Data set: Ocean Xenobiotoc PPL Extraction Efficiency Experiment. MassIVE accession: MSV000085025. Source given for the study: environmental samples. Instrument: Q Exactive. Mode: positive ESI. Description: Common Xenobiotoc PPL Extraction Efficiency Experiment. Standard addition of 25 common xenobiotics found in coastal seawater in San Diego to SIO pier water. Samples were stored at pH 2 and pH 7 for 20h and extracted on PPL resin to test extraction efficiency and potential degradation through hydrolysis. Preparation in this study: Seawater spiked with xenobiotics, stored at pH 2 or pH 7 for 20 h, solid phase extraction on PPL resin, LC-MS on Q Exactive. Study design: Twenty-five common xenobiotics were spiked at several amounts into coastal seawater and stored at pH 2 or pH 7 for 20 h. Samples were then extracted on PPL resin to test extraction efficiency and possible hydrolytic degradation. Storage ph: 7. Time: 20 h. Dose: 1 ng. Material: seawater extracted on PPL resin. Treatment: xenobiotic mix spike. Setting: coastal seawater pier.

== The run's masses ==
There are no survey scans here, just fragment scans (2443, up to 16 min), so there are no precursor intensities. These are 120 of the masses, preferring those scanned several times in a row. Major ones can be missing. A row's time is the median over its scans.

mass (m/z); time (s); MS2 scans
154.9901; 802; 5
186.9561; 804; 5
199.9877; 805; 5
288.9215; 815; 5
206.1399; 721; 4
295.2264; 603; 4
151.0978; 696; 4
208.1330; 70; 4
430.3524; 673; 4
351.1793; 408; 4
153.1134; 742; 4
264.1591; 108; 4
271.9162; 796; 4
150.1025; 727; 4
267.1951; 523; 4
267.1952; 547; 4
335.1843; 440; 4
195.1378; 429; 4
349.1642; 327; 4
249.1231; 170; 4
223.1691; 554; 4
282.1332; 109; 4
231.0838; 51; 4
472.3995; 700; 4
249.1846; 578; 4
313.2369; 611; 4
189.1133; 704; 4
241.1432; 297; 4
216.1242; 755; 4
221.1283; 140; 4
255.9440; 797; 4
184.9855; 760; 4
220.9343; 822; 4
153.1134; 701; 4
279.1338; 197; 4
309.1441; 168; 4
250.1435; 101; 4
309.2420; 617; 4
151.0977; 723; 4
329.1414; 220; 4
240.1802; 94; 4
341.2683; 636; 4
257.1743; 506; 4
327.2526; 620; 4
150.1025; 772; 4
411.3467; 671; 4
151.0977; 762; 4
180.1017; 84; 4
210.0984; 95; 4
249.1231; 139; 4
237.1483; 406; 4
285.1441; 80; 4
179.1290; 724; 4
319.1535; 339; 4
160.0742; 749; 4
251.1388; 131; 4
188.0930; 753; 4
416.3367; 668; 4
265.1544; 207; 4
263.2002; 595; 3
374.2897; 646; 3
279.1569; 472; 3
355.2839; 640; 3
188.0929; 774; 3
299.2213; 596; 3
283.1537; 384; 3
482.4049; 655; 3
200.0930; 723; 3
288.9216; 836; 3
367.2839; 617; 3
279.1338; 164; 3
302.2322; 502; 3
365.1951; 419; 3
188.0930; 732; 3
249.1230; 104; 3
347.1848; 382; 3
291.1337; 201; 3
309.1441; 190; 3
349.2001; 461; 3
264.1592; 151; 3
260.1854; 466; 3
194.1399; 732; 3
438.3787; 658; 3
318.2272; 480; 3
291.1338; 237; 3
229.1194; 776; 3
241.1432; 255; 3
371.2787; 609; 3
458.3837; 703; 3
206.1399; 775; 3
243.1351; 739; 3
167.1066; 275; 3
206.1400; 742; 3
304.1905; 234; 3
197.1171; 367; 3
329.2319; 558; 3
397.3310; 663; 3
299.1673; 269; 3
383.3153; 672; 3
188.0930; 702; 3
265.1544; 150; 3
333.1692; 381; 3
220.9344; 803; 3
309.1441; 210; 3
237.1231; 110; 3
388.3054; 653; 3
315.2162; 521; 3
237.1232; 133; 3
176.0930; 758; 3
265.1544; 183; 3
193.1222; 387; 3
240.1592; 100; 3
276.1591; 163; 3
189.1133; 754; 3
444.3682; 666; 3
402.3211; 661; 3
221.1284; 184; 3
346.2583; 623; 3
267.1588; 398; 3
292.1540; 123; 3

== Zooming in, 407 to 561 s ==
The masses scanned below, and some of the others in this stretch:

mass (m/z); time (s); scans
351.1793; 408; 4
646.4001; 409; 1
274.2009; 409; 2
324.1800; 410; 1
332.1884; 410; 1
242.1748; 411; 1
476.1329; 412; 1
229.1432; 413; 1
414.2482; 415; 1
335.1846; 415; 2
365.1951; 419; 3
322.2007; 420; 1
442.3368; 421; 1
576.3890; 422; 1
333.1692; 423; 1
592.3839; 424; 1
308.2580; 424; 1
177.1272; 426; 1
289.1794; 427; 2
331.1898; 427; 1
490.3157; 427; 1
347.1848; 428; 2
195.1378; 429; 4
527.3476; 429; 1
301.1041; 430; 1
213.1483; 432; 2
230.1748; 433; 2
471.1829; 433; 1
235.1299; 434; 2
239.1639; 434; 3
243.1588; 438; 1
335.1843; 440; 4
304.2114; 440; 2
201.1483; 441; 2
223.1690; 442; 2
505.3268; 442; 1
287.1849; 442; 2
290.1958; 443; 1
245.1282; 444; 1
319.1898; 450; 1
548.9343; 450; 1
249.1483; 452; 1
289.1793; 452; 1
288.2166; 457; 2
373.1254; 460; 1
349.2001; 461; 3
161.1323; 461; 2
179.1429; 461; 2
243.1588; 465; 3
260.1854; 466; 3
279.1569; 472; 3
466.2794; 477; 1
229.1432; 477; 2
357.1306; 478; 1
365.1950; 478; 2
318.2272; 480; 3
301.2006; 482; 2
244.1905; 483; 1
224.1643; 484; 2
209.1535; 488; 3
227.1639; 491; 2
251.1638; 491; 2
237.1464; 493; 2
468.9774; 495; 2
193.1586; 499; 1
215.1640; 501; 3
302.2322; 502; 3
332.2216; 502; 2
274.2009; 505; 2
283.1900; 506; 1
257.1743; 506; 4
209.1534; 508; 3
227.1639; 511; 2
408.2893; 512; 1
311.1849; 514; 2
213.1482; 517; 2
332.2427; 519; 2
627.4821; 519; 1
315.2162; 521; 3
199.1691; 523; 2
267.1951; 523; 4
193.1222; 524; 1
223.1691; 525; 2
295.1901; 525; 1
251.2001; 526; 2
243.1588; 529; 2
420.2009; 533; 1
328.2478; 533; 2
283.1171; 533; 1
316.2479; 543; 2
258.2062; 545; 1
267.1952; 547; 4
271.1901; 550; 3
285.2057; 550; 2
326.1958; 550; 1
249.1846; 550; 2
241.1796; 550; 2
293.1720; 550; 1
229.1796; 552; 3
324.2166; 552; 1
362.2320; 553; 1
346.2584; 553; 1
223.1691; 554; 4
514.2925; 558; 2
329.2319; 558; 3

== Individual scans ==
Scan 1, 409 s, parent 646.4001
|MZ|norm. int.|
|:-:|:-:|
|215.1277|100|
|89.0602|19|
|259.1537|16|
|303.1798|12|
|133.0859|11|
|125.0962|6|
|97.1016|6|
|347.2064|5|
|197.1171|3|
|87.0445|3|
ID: C29H60NO14+; most likely C29H56O14 as [M+NH4]+. No structure assigned. Estimated probability 0.99.
Structure candidates for C29H56O14 [M+NH4]+, most likely first: O=C(O)CCCCCCCC(=O)OCCOCCOCCOCCOCCOCCOCCOCCOCCOCCO (in silico) (0.16) | none of these (0.84)
Annotated peaks: 89.0602 = C4H9O2+ | 97.1016 = C7H13+ | 125.0962 = C8H13O+ | 215.1277 = C11H19O4+ | 259.1537 = C13H23O5+ | 303.1798 = C15H27O6+ | 347.2064 = C17H31O7+

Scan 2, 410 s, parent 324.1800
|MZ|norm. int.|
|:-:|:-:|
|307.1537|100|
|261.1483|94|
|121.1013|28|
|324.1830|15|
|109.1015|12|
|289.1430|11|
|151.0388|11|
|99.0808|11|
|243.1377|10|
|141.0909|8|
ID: C17H26NO5+; most likely C17H22O5 as [M+NH4]+. No structure assigned. Estimated probability 0.97.
Annotated peaks: 99.0808 = C6H11O+ | 109.1015 = C8H13+ | 141.0909 = C8H13O2+ | 151.0388 = C8H7O3+ | 243.1377 = C16H19O2+ | 261.1483 = C16H21O3+ | 289.1430 = C17H21O4+ | 307.1537 = C17H23O5+ | 324.1830 = precursor

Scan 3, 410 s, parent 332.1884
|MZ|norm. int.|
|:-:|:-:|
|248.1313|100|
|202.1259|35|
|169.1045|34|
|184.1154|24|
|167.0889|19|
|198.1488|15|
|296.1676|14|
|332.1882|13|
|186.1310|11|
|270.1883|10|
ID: C16H30NO4S+; most likely C16H29NO4S as [M+H]+. No structure assigned. Estimated probability 0.90.
Annotated peaks: 167.0889 = C10H15S+ | 169.1045 = C10H17S+ | 184.1154 = C10H18NS+ | 186.1310 = C10H20NS+ | 198.1488 = C11H20NO2+ | 202.1259 = C10H20NOS+ | 248.1313 = C11H22NO3S+ | 270.1883 = C15H28NOS+ | 296.1676 = C16H26NO2S+ | 332.1882 = precursor

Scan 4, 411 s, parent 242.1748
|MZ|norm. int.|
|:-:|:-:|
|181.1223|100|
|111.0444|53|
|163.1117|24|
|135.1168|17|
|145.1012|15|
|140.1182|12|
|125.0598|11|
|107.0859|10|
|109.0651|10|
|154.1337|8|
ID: Ion formula C13H24NO3+; adduct and structure open. Estimated probability 1.00.
Annotated peaks: 107.0859 = C8H11+ | 109.0651 = C7H9O+ | 111.0444 = C6H7O2+ | 125.0598 = C7H9O2+ | 135.1168 = C10H15+ | 163.1117 = C11H15O+ | 181.1223 = C11H17O2+

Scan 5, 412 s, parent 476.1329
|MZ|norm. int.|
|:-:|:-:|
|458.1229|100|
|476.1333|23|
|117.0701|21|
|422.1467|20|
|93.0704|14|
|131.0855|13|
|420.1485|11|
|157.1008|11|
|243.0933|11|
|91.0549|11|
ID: Best formula C27H20ClF2N3O as [M+H]+; not identified further.
Annotated peaks: 117.0701 = C9H9+ | 131.0855 = C10H11+ | 157.1008 = C12H13+ | 422.1467 = C27H18F2N3+ | 458.1229 = C27H19ClF2N3+ | 476.1333 = precursor

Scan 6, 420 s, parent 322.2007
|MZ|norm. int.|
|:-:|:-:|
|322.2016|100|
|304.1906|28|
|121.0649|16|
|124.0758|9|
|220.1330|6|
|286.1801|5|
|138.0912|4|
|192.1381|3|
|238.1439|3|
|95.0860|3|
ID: Ion formula C18H28NO4+; adduct and structure open. Estimated probability 1.00.
Annotated peaks: 95.0860 = C7H11+ | 121.0649 = C8H9O+ | 124.0758 = C7H10NO+ | 138.0912 = C8H12NO+ | 192.1381 = C12H18NO+ | 220.1330 = C13H18NO2+ | 238.1439 = C13H20NO3+ | 286.1801 = C18H24NO2+ | 304.1906 = C18H26NO3+ | 322.2016 = precursor

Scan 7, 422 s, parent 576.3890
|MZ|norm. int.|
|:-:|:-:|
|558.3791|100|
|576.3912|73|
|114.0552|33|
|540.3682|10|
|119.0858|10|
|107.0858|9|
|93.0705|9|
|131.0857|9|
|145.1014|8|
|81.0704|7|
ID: Ion formula C33H54NO7+; adduct and structure open. Estimated probability 1.00.
Annotated peaks: 81.0704 = C6H9+ | 93.0705 = C7H9+ | 107.0858 = C8H11+ | 114.0552 = C5H8NO2+ | 119.0858 = C9H11+ | 131.0857 = C10H11+ | 540.3682 = C33H50NO5+ | 558.3791 = C33H52NO6+ | 576.3912 = precursor

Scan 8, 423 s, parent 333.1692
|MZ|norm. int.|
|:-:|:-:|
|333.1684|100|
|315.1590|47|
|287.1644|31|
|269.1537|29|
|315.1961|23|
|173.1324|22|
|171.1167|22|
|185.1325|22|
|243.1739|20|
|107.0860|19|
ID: Ion formula C19H25O5+; adduct and structure open. Estimated probability 1.00.
Annotated peaks: 107.0860 = C8H11+ | 171.1167 = C13H15+ | 173.1324 = C13H17+ | 185.1325 = C14H17+ | 243.1739 = C17H23O+ | 269.1537 = C18H21O2+ | 287.1644 = C18H23O3+ | 315.1590 = C19H23O4+ | 333.1684 = precursor

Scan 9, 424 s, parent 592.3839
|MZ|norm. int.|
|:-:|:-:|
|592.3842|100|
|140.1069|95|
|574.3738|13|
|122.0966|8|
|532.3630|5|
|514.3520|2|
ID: Ion formula C33H54NO8+; adduct and structure open. Estimated probability 0.91.
Annotated peaks: 122.0966 = C8H12N+ | 140.1069 = C8H14NO+ | 532.3630 = C31H50NO6+ | 574.3738 = C33H52NO7+ | 592.3842 = precursor

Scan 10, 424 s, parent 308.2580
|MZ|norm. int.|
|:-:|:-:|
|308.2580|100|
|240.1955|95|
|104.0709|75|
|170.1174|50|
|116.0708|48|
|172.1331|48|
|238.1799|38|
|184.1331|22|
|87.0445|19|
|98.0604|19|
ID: Ion formula C19H34NO2+; adduct and structure open. Estimated probability 1.00.
Annotated peaks: 87.0445 = C4H7O2+ | 98.0604 = C5H8NO+ | 104.0709 = C4H10NO2+ | 116.0708 = C5H10NO2+ | 170.1174 = C9H16NO2+ | 172.1331 = C9H18NO2+ | 184.1331 = C10H18NO2+ | 238.1799 = C14H24NO2+ | 240.1955 = C14H26NO2+ | 308.2580 = precursor

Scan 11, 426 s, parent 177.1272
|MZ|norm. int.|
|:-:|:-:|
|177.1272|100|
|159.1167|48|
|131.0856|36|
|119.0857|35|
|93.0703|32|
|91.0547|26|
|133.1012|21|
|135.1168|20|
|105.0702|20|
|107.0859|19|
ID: Ion formula C12H17O+; adduct and structure open. Estimated probability 1.00.
Annotated peaks: 91.0547 = C7H7+ | 93.0703 = C7H9+ | 105.0702 = C8H9+ | 107.0859 = C8H11+ | 119.0857 = C9H11+ | 131.0856 = C10H11+ | 135.1168 = C10H15+ | 159.1167 = C12H15+ | 177.1272 = precursor

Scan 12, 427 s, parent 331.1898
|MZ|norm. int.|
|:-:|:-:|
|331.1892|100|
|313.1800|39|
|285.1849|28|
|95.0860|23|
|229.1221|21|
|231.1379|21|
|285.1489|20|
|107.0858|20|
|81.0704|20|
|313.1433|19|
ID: Ion formula C20H27O4+; adduct and structure open. Estimated probability 0.99.
Annotated peaks: 81.0704 = C6H9+ | 95.0860 = C7H11+ | 107.0858 = C8H11+ | 229.1221 = C15H17O2+ | 231.1379 = C15H19O2+ | 285.1489 = C18H21O3+ | 285.1849 = C19H25O2+ | 313.1800 = C20H25O3+ | 331.1892 = precursor

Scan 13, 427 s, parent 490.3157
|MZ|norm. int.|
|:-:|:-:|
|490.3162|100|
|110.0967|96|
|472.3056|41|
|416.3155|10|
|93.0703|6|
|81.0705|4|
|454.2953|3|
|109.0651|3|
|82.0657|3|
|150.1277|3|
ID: Ion formula C28H44NO6+; adduct and structure open. Estimated probability 1.00.
Annotated peaks: 81.0705 = C6H9+ | 93.0703 = C7H9+ | 110.0967 = C7H12N+ | 416.3155 = C26H42NO3+ | 472.3056 = C28H42NO5+ | 490.3162 = precursor

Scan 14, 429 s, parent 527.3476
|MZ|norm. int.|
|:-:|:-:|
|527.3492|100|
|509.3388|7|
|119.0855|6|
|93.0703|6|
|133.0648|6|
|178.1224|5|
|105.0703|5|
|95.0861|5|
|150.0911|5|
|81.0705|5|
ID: Tentative composition C31H47N2O5+. Estimated probability 0.79.
Annotated peaks: 81.0705 = C6H9+ | 93.0703 = C7H9+ | 95.0861 = C7H11+ | 105.0703 = C8H9+ | 119.0855 = C9H11+ | 133.0648 = C9H9O+ | 150.0911 = C9H12NO+ | 178.1224 = C11H16NO+ | 509.3388 = C31H45N2O4+ | 527.3492 = precursor

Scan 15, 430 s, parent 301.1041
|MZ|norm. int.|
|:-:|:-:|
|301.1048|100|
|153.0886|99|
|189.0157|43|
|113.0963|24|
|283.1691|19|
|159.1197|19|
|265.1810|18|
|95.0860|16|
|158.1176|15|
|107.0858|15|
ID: C15H18NaO5+; most likely C15H18O5 as [M+Na]+. No structure assigned. Estimated probability 0.97. Class: Benzene and substituted derivatives.
Annotated peaks: 95.0860 = C7H11+ | 107.0858 = C8H11+ | 113.0963 = C7H13O+ | 153.0886 = C7H14NaO2+ | 189.0157 = C8H6NaO4+ | 301.1048 = precursor

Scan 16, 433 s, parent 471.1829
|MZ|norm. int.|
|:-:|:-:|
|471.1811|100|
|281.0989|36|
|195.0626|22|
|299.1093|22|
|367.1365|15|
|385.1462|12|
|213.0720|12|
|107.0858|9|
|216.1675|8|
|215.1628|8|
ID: Fragments with one fitting formula: 107.0858 C8H11+.

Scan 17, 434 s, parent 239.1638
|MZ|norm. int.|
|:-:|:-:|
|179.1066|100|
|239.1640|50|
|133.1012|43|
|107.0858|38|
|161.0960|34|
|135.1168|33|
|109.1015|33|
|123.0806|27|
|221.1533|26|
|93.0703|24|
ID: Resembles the [M+H]+ spectrum of Walleminone (C=C1CC(O)C(O)C(C)C(=O)CC2C1CC2(C)C, m/z 253.1798); the precursor differs by -CH2. Ion C14H23O3+, neutral C14H22O3. The link is tentative.
Annotated peaks: 93.0703 = C7H9+ | 107.0858 = C8H11+ | 109.1015 = C8H13+ | 135.1168 = C10H15+ | 161.0960 = C11H13O+ | 179.1066 = C11H15O2+ | 221.1533 = C14H21O2+ | 239.1640 = precursor

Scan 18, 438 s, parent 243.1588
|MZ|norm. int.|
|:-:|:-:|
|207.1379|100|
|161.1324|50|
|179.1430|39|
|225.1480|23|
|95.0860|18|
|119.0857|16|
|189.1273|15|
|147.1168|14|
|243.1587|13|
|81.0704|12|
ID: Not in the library, but it fragments like Dodecanedioic acid (O=C(O)CCCCCCCCCCC(=O)O) offset by +12.0000 = +C. Ion C13H23O4+, neutral C13H22O4. The scaffold is a hypothesis.
Annotated peaks: 81.0704 = C6H9+ | 95.0860 = C7H11+ | 119.0857 = C9H11+ | 147.1168 = C11H15+ | 161.1324 = C12H17+ | 179.1430 = C12H19O+ | 189.1273 = C13H17O+ | 207.1379 = C13H19O2+ | 225.1480 = C13H21O3+ | 243.1587 = precursor

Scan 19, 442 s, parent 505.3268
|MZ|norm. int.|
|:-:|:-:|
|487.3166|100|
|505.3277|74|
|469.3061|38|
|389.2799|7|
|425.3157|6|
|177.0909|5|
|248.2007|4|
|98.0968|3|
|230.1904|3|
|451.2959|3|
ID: Ion formula C28H45N2O6+; adduct and structure open. Estimated probability 0.97.
Annotated peaks: 177.0909 = C11H13O2+ | 248.2007 = C16H26NO+ | 389.2799 = C23H37N2O3+ | 469.3061 = C28H41N2O4+ | 487.3166 = C28H43N2O5+ | 505.3277 = precursor

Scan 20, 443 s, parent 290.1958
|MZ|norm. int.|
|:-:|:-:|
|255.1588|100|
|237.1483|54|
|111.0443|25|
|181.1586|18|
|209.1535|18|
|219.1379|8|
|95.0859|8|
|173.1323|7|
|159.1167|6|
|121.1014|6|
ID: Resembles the [M+NH4]+ spectrum of 4-Oxododecanedioic acid (O=C(O)CCCCCCCC(=O)CCC(=O)O, m/z 262.1649); the precursor differs by +C2H4. That gives C14H24O5 ([M+NH4]+). The formula is firmer than the structure.
Annotated peaks: 95.0859 = C7H11+ | 111.0443 = C6H7O2+ | 173.1323 = C13H17+ | 181.1586 = C12H21O+ | 209.1535 = C13H21O2+ | 219.1379 = C14H19O2+ | 237.1483 = C14H21O3+ | 255.1588 = C14H23O4+

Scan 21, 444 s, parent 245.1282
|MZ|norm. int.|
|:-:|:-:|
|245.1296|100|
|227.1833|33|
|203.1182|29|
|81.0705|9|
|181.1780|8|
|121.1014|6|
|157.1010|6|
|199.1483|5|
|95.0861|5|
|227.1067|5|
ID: Tentative composition C14H17N2O2+. This spectrum alone may not be enough to confirm it. Estimated probability 0.81.
Annotated peaks: 81.0705 = C6H9+ | 95.0861 = C7H11+ | 157.1010 = C12H13+ | 203.1182 = C12H15N2O+ | 245.1296 = precursor

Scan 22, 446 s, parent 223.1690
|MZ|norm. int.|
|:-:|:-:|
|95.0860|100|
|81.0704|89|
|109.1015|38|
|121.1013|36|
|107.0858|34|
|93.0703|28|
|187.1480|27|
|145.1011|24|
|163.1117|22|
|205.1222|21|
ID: Ion formula C14H23O2+; adduct and structure open. Estimated probability 1.00.
Annotated peaks: 81.0704 = C6H9+ | 93.0703 = C7H9+ | 95.0860 = C7H11+ | 107.0858 = C8H11+ | 109.1015 = C8H13+ | 163.1117 = C11H15O+ | 187.1480 = C14H19+

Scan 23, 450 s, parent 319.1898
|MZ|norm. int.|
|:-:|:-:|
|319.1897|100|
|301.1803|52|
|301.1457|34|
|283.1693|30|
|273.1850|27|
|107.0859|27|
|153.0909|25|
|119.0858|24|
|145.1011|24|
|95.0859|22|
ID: Ion formula C19H27O4+; adduct and structure open. Estimated probability 1.00.
Annotated peaks: 95.0859 = C7H11+ | 107.0859 = C8H11+ | 119.0858 = C9H11+ | 153.0909 = C9H13O2+ | 273.1850 = C18H25O2+ | 283.1693 = C19H23O2+ | 301.1803 = C19H25O3+ | 319.1897 = precursor

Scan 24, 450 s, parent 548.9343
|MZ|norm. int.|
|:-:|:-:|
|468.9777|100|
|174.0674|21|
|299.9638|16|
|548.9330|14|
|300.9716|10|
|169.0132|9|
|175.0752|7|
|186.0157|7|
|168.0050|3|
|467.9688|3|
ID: Neutral losses: SO3 to 468.9777. Fragments with one fitting formula: 169.0132 C7H5O5+.

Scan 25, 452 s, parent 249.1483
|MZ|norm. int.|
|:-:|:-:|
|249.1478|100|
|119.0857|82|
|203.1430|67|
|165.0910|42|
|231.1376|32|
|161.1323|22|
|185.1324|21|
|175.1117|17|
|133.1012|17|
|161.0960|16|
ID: C15H21O3+; most likely C15H20O3 as [M+H]+. No structure assigned. Estimated probability 0.79.
Annotated peaks: 119.0857 = C9H11+ | 161.0960 = C11H13O+ | 161.1323 = C12H17+ | 165.0910 = C10H13O2+ | 175.1117 = C12H15O+ | 185.1324 = C14H17+ | 203.1430 = C14H19O+ | 231.1376 = C15H19O2+ | 249.1478 = precursor

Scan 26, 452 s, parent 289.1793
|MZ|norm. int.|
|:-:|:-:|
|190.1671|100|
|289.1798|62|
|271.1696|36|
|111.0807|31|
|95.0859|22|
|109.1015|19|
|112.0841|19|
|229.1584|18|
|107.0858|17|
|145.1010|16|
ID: Ion formula C18H25O3+; adduct and structure open. Estimated probability 0.90.
Structure candidates for C18H24O3 [M+H]+, most likely first: CC12CCC3C(CCC4=CC(=O)CC43C)C1CCC(=O)O2 (0.14) | none of these (0.86)
Annotated peaks: 95.0859 = C7H11+ | 107.0858 = C8H11+ | 109.1015 = C8H13+ | 111.0807 = C7H11O+ | 229.1584 = C16H21O+ | 271.1696 = C18H23O2+ | 289.1798 = precursor

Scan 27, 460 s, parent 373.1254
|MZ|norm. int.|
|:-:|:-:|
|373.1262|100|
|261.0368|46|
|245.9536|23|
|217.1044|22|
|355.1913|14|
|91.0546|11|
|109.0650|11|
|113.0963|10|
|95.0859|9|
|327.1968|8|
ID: Fragments with one fitting formula: 113.0963 C7H13O+, 109.0650 C7H9O+, 95.0859 C7H11+, 91.0546 C7H7+. Commonly read as 91.0546 (benzyl or tropylium), though other structures fit.

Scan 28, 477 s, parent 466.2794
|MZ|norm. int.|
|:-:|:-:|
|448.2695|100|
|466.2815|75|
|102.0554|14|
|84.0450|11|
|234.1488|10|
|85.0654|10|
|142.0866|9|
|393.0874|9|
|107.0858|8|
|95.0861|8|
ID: Ion formula C25H40NO7+; adduct and structure open. This scan alone may not settle the call. Estimated probability 0.98.
Annotated peaks: 84.0450 = C4H6NO+ | 85.0654 = C5H9O+ | 95.0861 = C7H11+ | 102.0554 = C4H8NO2+ | 107.0858 = C8H11+ | 142.0866 = C7H12NO2+ | 234.1488 = C14H20NO2+ | 448.2695 = C25H38NO6+ | 466.2815 = precursor

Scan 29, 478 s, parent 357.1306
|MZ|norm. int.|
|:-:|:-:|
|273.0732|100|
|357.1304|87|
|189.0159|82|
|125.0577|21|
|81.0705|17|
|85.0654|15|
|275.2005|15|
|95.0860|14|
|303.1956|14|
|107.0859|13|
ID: Tentative composition C18H22NaO6+. Estimated probability 0.60.
Annotated peaks: 81.0705 = C6H9+ | 85.0654 = C5H9O+ | 95.0860 = C7H11+ | 107.0859 = C8H11+ | 125.0577 = C5H10NaO2+ | 189.0159 = C8H6NaO4+ | 273.0732 = C13H14NaO5+ | 357.1304 = precursor

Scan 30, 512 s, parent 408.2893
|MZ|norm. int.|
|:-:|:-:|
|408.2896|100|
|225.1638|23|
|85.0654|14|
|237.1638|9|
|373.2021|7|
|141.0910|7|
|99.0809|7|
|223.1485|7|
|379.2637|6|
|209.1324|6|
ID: Candidate ion formulas, none certain: C27H38NO2+, score 0.83. The first would be C27H37NO2 as [M+H]+. Under C27H38NO2+: fragment formulas: 379.2637 C26H35O2+, 237.1638 C18H21+, 225.1638 C17H21+, 223.1485 C17H19+, 209.1324 C16H17+, 141.0910 C8H13O2+, 99.0809 C6H11O+, 85.0654 C5H9O+.

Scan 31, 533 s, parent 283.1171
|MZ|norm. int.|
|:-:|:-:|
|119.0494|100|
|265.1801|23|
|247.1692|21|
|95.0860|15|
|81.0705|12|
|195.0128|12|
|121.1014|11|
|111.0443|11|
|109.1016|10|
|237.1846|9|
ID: C14H19O6+; most likely C14H18O6 as [M+H]+. No structure assigned. Estimated probability 0.79.
Annotated peaks: 81.0705 = C6H9+ | 95.0860 = C7H11+ | 109.1016 = C8H13+ | 111.0443 = C6H7O2+ | 119.0494 = C8H7O+

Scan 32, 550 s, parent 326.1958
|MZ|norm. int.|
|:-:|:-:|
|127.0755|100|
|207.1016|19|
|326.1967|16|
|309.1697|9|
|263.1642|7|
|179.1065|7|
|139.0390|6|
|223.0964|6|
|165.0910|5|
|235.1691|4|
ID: Ion formula C17H28NO5+; adduct and structure open. Estimated probability 0.99.
Annotated peaks: 127.0755 = C7H11O2+ | 139.0390 = C7H7O3+ | 165.0910 = C10H13O2+ | 179.1065 = C11H15O2+ | 207.1016 = C12H15O3+ | 223.0964 = C12H15O4+ | 263.1642 = C16H23O3+ | 309.1697 = C17H25O5+ | 326.1967 = precursor

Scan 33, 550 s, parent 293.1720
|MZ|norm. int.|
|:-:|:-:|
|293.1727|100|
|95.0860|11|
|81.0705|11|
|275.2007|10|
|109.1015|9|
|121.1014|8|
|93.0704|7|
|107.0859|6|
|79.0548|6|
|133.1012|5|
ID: C15H26NaO4+; most likely C15H26O4 as [M+Na]+. No structure assigned. Estimated probability 0.92.
Annotated peaks: 79.0548 = C6H7+ | 81.0705 = C6H9+ | 93.0704 = C7H9+ | 95.0860 = C7H11+ | 107.0859 = C8H11+ | 109.1015 = C8H13+ | 293.1727 = precursor

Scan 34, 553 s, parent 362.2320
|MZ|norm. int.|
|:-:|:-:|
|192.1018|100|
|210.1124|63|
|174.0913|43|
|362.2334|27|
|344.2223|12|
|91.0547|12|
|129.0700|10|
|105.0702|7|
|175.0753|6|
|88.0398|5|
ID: C21H32NO4+; most likely C21H31NO4 as [M+H]+. No structure assigned. Estimated probability 0.71.
Annotated peaks: 88.0398 = C3H6NO2+ | 91.0547 = C7H7+ | 105.0702 = C8H9+ | 129.0700 = C10H9+ | 174.0913 = C11H12NO+ | 175.0753 = C11H11O2+ | 192.1018 = C11H14NO2+ | 210.1124 = C11H16NO3+ | 344.2223 = C21H30NO3+ | 362.2334 = precursor

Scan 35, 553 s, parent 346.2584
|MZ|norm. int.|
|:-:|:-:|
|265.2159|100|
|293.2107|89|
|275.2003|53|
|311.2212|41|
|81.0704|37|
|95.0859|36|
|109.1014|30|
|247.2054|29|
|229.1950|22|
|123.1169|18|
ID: C18H36NO5+; most likely C18H32O5 as [M+NH4]+. No structure assigned. Estimated probability 0.98.
Annotated peaks: 81.0704 = C6H9+ | 95.0859 = C7H11+ | 109.1014 = C8H13+ | 123.1169 = C9H15+ | 229.1950 = C17H25+ | 247.2054 = C17H27O+ | 265.2159 = C17H29O2+ | 275.2003 = C18H27O2+ | 293.2107 = C18H29O3+

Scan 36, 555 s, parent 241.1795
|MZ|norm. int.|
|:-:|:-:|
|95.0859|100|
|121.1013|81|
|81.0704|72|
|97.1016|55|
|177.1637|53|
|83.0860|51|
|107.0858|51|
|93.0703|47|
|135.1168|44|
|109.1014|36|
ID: Ion formula C14H25O3+; adduct and structure open. Estimated probability 1.00.
Annotated peaks: 81.0704 = C6H9+ | 83.0860 = C6H11+ | 93.0703 = C7H9+ | 95.0859 = C7H11+ | 97.1016 = C7H13+ | 107.0858 = C8H11+ | 109.1014 = C8H13+ | 135.1168 = C10H15+ | 177.1637 = C13H21+

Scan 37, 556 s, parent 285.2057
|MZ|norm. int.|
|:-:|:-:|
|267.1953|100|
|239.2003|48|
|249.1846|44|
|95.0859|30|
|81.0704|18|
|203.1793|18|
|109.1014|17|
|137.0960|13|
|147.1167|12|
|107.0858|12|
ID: Ion formula C16H29O4+; adduct and structure open. Estimated probability 1.00.
Annotated peaks: 81.0704 = C6H9+ | 95.0859 = C7H11+ | 107.0858 = C8H11+ | 109.1014 = C8H13+ | 137.0960 = C9H13O+ | 147.1167 = C11H15+ | 203.1793 = C15H23+ | 239.2003 = C15H27O2+ | 249.1846 = C16H25O2+ | 267.1953 = C16H27O3+

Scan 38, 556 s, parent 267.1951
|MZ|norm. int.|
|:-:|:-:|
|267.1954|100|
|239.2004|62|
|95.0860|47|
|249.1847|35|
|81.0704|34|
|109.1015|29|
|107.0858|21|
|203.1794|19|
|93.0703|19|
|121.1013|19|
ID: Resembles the [M+H]+ spectrum of 1-methyl-4-(6-methylhept-5-en-2-yl)-2,3-dioxabicyclo[2.2.2]oct-5-ene (CC(C)=CCCC(C)C12C=CC(C)(CC1)OO2, m/z 237.1849); the precursor differs by +CH2O. So [M+H]+ of C16H26O3. Treat the relationship as a lead only.
Annotated peaks: 81.0704 = C6H9+ | 93.0703 = C7H9+ | 95.0860 = C7H11+ | 107.0858 = C8H11+ | 109.1015 = C8H13+ | 203.1794 = C15H23+ | 249.1847 = C16H25O2+ | 267.1954 = precursor

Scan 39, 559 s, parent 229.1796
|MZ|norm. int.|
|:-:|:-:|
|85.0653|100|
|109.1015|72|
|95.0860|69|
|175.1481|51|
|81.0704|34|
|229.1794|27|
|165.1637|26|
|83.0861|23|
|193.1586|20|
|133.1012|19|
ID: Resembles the [M+H]+ spectrum of 3-hydroxylauric acid (CCCCCCCCCC(O)CC(=O)O, m/z 217.1798); the precursor differs by +C. Formula C13H24O3, [M+H]+. The link is tentative.
Annotated peaks: 81.0704 = C6H9+ | 83.0861 = C6H11+ | 85.0653 = C5H9O+ | 95.0860 = C7H11+ | 109.1015 = C8H13+ | 175.1481 = C13H19+ | 193.1586 = C13H21O+ | 229.1794 = precursor

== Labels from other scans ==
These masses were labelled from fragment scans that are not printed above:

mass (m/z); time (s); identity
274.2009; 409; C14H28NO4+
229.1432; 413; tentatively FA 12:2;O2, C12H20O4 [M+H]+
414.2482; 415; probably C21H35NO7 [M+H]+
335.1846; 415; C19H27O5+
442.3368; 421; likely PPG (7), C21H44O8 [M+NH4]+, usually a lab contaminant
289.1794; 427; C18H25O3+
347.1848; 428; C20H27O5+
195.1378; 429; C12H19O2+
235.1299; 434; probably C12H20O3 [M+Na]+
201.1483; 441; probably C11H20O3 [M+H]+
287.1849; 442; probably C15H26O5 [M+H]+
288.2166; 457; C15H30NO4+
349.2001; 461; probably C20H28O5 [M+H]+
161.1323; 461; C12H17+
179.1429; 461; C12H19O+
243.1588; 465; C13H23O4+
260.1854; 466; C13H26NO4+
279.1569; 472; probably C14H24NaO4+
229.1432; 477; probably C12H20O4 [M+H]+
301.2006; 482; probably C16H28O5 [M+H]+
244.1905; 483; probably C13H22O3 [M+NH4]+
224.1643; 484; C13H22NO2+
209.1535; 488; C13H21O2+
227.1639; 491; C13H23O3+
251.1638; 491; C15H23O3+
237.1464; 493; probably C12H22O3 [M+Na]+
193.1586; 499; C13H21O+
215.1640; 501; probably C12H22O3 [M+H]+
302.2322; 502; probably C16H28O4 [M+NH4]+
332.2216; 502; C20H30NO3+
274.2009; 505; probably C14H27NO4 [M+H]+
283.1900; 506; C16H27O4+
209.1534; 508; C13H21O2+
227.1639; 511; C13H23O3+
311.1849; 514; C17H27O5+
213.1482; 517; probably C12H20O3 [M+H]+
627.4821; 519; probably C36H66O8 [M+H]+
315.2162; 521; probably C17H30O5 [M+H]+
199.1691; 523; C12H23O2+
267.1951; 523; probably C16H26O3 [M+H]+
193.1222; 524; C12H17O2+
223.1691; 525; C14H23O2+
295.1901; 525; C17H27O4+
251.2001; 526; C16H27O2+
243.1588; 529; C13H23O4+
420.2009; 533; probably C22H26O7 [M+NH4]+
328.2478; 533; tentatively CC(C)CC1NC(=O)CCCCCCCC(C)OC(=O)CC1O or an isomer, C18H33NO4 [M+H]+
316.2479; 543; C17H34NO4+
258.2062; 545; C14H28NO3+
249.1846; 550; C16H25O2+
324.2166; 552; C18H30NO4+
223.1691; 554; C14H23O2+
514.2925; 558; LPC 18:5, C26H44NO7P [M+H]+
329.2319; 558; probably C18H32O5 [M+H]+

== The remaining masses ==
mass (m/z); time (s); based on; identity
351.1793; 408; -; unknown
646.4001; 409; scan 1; probably C29H56O14 [M+NH4]+
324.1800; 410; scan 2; probably C17H22O5 [M+NH4]+
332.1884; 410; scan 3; probably C16H29NO4S [M+H]+
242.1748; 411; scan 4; C13H24NO3+
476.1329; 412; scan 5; probably C27H20ClF2N3O [M+H]+
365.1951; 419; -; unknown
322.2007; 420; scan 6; C18H28NO4+
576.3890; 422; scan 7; C33H54NO7+
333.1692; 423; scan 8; C19H25O5+
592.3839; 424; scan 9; C33H54NO8+
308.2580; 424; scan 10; C19H34NO2+
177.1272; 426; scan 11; C12H17O+
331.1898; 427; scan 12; C20H27O4+
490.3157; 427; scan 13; C28H44NO6+
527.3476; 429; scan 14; tentatively C31H47N2O5+
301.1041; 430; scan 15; probably C15H18O5 [M+Na]+
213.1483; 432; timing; probably [M+H]+ of the molecule that gives 235.1299 (C12H20O3)
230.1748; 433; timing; probably [M+NH4]+ of the molecule that gives 235.1299 (C12H20O3)
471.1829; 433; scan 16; unknown
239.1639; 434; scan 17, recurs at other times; probably C14H22O3 [M+H]+ (perhaps background, or a peak's tail)
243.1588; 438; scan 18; C13H23O4+
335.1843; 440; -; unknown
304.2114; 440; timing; probably [M+NH4]+ of the molecule that gives 287.1849 (C15H26O5)
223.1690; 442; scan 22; C14H23O2+
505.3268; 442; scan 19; C28H45N2O6+
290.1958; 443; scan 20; probably C14H24O5 [M+NH4]+
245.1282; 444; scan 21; tentatively C14H17N2O2+
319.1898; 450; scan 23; C19H27O4+
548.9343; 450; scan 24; unknown
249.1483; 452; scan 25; probably C15H20O3 [M+H]+
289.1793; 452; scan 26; C18H25O3+
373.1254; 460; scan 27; unknown
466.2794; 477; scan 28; probably C25H40NO7+
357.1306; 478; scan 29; tentatively C18H22NaO6+
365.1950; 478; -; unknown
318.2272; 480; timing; probably [M+NH4]+ of the molecule that gives 301.2006 (C16H28O5)
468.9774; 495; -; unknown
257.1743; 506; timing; probably [M+H-NH3]+ of the molecule that gives 274.2009 (C14H27NO4)
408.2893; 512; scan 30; unknown
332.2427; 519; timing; probably [M+NH4]+ of the molecule that gives 315.2162 (C17H30O5)
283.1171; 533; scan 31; probably C14H18O6 [M+H]+
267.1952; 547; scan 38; probably C16H26O3 [M+H]+
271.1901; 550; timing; probably [M+H]+ of the molecule that gives 293.1720 (C15H26O4)
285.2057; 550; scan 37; C16H29O4+
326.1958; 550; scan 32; C17H28NO5+
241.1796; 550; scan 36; C14H25O3+
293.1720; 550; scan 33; probably C15H26O4 [M+Na]+
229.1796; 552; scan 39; probably C13H24O3 [M+H]+
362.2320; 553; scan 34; probably C21H31NO4 [M+H]+
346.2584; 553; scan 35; probably C18H32O5 [M+NH4]+

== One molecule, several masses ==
- At 434 s, 3 masses probably come from one molecule, C12H20O3: 235.1299 [M+Na]+, 213.1483 [M+H]+ and 230.1748 [M+NH4]+.
- At 442 s, 2 masses probably come from one molecule, C15H26O5: 287.1849 [M+H]+ and 304.2114 [M+NH4]+.
- At 482 s, 2 masses probably come from one molecule, C16H28O5: 301.2006 [M+H]+ and 318.2272 [M+NH4]+.
- At 505 s, 2 masses probably come from one molecule, C14H27NO4: 274.2009 [M+H]+ and 257.1743 [M+H-NH3]+.
- At 521 s, 2 masses probably come from one molecule, C17H30O5: 315.2162 [M+H]+ and 332.2427 [M+NH4]+.
- At 550 s, 2 masses probably come from one molecule, C15H26O4: 293.1720 [M+Na]+ and 271.1901 [M+H]+.